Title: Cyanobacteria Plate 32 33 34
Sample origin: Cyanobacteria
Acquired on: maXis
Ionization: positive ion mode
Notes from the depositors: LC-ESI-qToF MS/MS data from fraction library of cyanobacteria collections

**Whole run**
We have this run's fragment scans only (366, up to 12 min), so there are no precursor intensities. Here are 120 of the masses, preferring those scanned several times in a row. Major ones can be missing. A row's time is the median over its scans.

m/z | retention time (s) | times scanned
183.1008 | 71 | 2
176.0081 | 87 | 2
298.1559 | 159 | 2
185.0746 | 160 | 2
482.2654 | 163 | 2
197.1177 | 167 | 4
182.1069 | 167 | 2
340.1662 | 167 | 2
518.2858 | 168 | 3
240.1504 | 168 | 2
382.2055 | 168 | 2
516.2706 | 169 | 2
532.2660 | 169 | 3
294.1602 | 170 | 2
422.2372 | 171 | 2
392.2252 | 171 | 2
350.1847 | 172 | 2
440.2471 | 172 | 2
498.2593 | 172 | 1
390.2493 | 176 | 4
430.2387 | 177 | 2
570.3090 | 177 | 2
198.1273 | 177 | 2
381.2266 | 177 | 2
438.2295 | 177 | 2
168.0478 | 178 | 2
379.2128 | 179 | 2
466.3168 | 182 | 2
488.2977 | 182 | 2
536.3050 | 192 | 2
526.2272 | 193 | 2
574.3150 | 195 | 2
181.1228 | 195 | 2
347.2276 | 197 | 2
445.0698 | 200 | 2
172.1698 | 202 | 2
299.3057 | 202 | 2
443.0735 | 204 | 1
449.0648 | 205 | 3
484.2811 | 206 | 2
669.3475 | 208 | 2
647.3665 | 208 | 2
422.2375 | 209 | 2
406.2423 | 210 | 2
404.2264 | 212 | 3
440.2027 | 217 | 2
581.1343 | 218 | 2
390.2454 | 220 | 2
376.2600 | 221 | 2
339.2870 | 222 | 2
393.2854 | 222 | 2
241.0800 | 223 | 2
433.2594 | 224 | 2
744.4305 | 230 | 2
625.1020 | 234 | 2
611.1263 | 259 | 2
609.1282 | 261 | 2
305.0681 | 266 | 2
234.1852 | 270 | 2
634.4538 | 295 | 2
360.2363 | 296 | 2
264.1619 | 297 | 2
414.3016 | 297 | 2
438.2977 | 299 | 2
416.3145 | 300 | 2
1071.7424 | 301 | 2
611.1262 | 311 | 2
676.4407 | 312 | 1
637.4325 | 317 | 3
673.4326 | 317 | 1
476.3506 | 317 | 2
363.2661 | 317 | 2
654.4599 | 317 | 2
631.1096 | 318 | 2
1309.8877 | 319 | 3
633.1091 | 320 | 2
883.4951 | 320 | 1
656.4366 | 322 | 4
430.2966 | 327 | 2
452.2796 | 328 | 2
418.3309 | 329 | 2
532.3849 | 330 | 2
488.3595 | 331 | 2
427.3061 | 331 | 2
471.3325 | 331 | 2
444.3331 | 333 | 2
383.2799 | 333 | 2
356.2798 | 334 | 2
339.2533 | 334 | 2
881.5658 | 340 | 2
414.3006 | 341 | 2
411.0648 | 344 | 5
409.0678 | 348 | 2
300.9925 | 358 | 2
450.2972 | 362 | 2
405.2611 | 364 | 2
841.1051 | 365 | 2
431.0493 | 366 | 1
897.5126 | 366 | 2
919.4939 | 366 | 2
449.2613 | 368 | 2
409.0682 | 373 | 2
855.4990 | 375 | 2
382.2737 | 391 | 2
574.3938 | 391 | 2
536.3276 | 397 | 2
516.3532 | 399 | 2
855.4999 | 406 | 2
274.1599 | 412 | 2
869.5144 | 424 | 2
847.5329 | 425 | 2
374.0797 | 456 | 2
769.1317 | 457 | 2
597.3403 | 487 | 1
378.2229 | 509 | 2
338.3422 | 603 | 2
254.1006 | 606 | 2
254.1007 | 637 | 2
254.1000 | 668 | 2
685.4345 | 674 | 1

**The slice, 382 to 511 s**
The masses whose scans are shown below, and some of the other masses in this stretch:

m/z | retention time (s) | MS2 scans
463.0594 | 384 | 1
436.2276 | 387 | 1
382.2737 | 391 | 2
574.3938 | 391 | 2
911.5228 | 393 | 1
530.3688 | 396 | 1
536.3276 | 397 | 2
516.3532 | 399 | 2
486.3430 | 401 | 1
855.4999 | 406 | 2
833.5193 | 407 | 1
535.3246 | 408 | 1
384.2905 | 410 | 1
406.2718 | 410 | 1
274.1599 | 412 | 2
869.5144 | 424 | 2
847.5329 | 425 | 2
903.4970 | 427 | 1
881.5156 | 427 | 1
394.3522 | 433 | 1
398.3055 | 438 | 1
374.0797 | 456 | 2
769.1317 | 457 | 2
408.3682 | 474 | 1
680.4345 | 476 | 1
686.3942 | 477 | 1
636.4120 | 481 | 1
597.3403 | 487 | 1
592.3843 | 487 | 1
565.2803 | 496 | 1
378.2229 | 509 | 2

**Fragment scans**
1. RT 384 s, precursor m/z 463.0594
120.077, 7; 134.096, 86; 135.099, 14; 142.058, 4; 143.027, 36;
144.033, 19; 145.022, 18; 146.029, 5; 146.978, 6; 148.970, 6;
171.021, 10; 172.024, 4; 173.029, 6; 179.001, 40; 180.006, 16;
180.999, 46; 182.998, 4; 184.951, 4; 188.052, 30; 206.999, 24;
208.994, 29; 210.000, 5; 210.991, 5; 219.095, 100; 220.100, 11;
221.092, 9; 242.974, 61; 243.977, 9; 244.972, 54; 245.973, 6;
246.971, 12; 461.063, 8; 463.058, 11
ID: Formula candidates: C21H14F3N2O5S+, score 0.41. Fragments with one fitting formula: 134.096 C9H12N+.

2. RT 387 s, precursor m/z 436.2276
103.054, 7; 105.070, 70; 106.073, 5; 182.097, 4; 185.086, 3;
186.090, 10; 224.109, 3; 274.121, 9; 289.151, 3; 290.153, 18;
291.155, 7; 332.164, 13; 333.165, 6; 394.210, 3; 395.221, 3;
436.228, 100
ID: Formula candidates: C22H34N3O4S+, score 0.08. Fragments with one fitting formula: 105.070 C8H9+, 103.054 C8H7+.

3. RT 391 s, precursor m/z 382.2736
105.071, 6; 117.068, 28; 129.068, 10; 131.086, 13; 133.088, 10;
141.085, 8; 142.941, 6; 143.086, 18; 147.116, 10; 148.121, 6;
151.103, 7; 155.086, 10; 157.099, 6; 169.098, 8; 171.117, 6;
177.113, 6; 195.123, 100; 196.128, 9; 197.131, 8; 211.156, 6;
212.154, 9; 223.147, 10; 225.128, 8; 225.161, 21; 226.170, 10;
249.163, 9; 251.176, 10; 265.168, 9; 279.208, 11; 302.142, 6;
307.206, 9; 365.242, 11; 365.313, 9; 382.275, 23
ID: Formula candidates: C18H41NO5P+, score 0.10. Fragments with one fitting formula: 171.117 C13H15+, 155.086 C12H11+, 147.116 C11H15+, 143.086 C11H11+, 131.086 C10H11+.

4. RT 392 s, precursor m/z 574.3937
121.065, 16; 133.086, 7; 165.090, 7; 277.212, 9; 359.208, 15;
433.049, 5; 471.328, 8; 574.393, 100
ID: Best ion formula, uncertain: C30H56NO9+.
Structure candidates for C30H52O9 [M+NH4]+, most likely first:
  CCCCCCCCc1ccc(OCCOCCOCCOCCOCCOCCOCCC(=O)OC)cc1: 0.18
  not listed: 0.82
Peak assignments:
  574.393: precursor
  359.208: C18H31O7+
  165.090: C10H13O2+
  133.086: C6H13O3+
  121.065: C8H9O+

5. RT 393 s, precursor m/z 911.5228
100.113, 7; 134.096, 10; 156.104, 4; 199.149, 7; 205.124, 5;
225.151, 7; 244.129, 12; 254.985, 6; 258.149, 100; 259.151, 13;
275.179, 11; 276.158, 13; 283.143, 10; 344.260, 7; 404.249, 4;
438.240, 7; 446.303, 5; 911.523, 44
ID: Fragments with one fitting formula: 134.096 C9H12N+, 100.113 C6H14N+.

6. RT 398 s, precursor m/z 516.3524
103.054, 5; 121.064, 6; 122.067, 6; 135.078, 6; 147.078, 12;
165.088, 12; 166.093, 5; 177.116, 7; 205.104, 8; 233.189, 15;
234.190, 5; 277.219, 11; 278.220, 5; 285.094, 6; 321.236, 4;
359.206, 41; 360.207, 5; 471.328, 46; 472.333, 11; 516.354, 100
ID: Precursor loses CH3NO to 471.328. Fragments with one fitting formula: 103.054 C8H7+.

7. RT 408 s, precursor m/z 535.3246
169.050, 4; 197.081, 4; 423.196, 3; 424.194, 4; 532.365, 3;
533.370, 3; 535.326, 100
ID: Best ion formula, uncertain: C28H48NaO8+.
Peak assignments:
  535.326: precursor
  423.196: C20H32NaO8+
  197.081: C10H13O4+
  169.050: C8H9O4+

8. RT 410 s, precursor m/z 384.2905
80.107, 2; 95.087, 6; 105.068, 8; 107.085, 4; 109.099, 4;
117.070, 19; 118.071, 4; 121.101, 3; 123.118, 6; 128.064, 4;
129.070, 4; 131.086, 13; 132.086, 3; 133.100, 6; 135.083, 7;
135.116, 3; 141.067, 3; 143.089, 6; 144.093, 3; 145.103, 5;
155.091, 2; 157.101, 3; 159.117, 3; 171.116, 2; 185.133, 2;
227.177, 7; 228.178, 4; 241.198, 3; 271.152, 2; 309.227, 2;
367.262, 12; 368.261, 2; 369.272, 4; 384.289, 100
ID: Composition C25H38NO2+; not identified further.

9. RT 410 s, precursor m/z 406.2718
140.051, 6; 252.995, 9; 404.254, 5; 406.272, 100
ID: Composition C25H37NNaO2+; not identified further. Another ion of the same compound would help confirm this.

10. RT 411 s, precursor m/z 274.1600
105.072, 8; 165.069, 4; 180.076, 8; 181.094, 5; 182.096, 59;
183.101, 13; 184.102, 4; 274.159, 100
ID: Formula candidates: C20H20N+, score 0.74. Top candidate: [M+H]+ of C20H19N. Under C20H20N+: fragments: 182.096 C13H12N+, 165.069 C13H9+.

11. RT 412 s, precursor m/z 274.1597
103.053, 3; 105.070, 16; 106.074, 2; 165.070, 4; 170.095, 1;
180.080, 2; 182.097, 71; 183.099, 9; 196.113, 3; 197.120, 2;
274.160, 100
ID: C20H20N+; most likely C20H19N as [M+H]+. No structure assigned.
Peak assignments:
  274.160: precursor
  182.097: C13H12N+
  165.070: C13H9+
  105.070: C8H9+

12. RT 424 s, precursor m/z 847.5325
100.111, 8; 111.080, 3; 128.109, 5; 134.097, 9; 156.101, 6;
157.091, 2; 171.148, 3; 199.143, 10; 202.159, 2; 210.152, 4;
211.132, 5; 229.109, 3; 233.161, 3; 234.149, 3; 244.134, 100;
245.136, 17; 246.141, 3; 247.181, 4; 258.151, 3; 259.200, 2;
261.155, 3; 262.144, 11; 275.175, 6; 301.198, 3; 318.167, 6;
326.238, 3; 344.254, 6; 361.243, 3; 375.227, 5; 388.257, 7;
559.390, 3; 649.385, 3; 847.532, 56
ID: Fragments with one fitting formula: 134.097 C9H12N+, 100.111 C6H14N+.

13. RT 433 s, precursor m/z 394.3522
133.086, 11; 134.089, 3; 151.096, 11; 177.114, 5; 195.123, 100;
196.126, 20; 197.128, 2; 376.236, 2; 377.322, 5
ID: C21H48NO5+; most likely C21H44O5 as [M+NH4]+. No structure assigned.
Structure candidates for C21H44O5 [M+NH4]+, most likely first:
  2-[2-[2-(2-tridecoxyethoxy)ethoxy]ethoxy]ethanol, CCCCCCCCCCCCCOCCOCCOCCOCCO: 0.43
  2-[2-[2-(2-tridecan-7-yloxyethoxy)ethoxy]ethoxy]ethanol, CCCCCCC(CCCCCC)OCCOCCOCCOCCO: 0.03
  CCCCCCCCCCCC(C)OCCOCCOCCOCCO (in silico): 0.03
  not listed: 0.51
Peak assignments:
  195.123: C8H19O5+
  151.096: C6H15O4+

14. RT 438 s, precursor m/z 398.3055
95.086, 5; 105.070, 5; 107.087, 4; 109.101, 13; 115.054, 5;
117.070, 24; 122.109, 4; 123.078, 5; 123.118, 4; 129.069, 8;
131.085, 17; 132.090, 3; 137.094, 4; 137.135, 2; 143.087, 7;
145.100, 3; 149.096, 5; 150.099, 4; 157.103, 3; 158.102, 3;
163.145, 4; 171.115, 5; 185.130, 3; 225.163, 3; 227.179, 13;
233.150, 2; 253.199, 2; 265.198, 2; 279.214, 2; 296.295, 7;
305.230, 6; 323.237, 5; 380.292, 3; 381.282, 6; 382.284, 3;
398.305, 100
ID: Best ion formula, uncertain: C26H40NO2+.
Peak assignments:
  398.305: precursor
  380.292: C26H38NO+
  323.237: C23H31O+
  227.179: C17H23+
  225.163: C17H21+
  149.096: C10H13O+
  131.085: C10H11+
  129.069: C10H9+
  123.118: C9H15+
  117.070: C9H9+
  115.054: C9H7+
  109.101: C8H13+
  105.070: C8H9+
  95.086: C7H11+

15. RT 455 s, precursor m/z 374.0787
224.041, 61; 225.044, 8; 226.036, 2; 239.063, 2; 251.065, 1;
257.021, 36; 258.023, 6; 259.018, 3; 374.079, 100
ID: C21H16N3S2+; most likely C21H15N3S2 as [M+H]+. No structure assigned.
Peak assignments:
  374.079: precursor
  257.021: C13H9N2S2+
  224.041: C13H8N2S+•

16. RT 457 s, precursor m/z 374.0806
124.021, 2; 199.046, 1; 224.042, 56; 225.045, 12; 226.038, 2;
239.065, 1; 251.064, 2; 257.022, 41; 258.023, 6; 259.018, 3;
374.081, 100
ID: Composition C16H21ClNO5S+; not identified further.
Peak assignments:
  374.081: precursor
  259.018: C11H12ClO3S+
  257.022: C11H10ClO5+
  251.064: C14H16ClS+
  224.042: C12H13ClS+•

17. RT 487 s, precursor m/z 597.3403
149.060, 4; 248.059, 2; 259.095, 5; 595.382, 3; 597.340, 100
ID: C33H50NaO8+; most likely C33H50O8 as [M+Na]+. No structure assigned. Another ion of the same compound would help confirm this.
Peak assignments:
  597.340: precursor
  149.060: C9H9O2+

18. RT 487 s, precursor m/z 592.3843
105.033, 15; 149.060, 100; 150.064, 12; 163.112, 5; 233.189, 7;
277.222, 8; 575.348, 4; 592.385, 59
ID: Elutes with scan 17, and together they fit one molecule, C33H50O8, as [M+Na]+ there and [M+NH4]+ here. That would make the ion C33H54NO8+.
Structure candidates for C33H50O8 [M+NH4]+, most likely first:
  CCCCCCCCc1ccc(OCCOCCOCCOCCOCCOCCOC(=O)c2ccccc2)cc1: 0.16
  CC(C)(C)CC(C)(C)c1ccc(OCCOCCOCCOCCOCCOCCOC(=O)c2ccccc2)cc1 (in silico): 0.15
  not listed: 0.69
Peak assignments:
  592.385: precursor
  233.189: C16H25O+
  163.112: C11H15O+
  149.060: C9H9O2+
  105.033: C7H5O+

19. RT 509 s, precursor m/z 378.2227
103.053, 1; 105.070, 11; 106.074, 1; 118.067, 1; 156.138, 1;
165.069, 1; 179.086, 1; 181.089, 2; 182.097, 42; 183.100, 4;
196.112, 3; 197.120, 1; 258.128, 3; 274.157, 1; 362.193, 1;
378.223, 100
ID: Tentatively 4-(1-phenylethyl)-N-[4-(1-phenylethyl)phenyl]aniline, CC(c1ccccc1)c1ccc(Nc2ccc(C(C)c3ccccc3)cc2)cc1 (C28H27N, [M+H]+).
Structure candidates for C28H27N [M+H]+, most likely first:
  4-(1-phenylethyl)-N-[4-(1-phenylethyl)phenyl]aniline, CC(c1ccccc1)c1ccc(Nc2ccc(C(C)c3ccccc3)cc2)cc1: 0.67
  not listed: 0.33
Peak assignments:
  378.223: precursor
  258.128: C19H16N+
  196.112: C14H14N+
  182.097: C13H12N+
  105.070: C8H9+

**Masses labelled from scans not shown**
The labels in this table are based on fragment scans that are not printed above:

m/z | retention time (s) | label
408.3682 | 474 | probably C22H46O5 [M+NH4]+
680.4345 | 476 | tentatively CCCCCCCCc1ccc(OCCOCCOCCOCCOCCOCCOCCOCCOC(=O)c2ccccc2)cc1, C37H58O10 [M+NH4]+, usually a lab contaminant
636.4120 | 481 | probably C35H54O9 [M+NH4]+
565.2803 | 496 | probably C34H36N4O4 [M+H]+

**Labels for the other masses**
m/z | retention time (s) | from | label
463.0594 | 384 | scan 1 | no label
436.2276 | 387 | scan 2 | no label
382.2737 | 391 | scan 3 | no label
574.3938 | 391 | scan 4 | tentatively C30H56NO9+
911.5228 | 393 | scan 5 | no label
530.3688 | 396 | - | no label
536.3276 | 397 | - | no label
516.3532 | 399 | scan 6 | no label
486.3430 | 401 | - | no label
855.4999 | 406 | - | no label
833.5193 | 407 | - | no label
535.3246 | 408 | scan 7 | tentatively C28H48NaO8+
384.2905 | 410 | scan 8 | probably C25H38NO2+
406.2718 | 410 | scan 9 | probably C25H37NNaO2+
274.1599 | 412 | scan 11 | probably C20H19N [M+H]+
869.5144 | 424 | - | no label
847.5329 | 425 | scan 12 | no label
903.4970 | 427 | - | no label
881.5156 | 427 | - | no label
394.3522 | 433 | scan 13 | probably C21H44O5 [M+NH4]+
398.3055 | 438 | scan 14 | tentatively C26H40NO2+
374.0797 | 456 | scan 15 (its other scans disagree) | probably C21H15N3S2 [M+H]+
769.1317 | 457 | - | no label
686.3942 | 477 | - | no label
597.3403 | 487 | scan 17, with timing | probably [M+Na]+ of the molecule that gives 592.3843 (C33H50O8)
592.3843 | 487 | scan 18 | probably C33H50O8 [M+NH4]+
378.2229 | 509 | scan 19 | tentatively 4-(1-phenylethyl)-N-[4-(1-phenylethyl)phenyl]aniline, C28H27N [M+H]+, usually a lab contaminant

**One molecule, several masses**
- At 487 s, 2 masses probably come from one molecule, C33H50O8: 592.3843 [M+NH4]+ and 597.3403 [M+Na]+.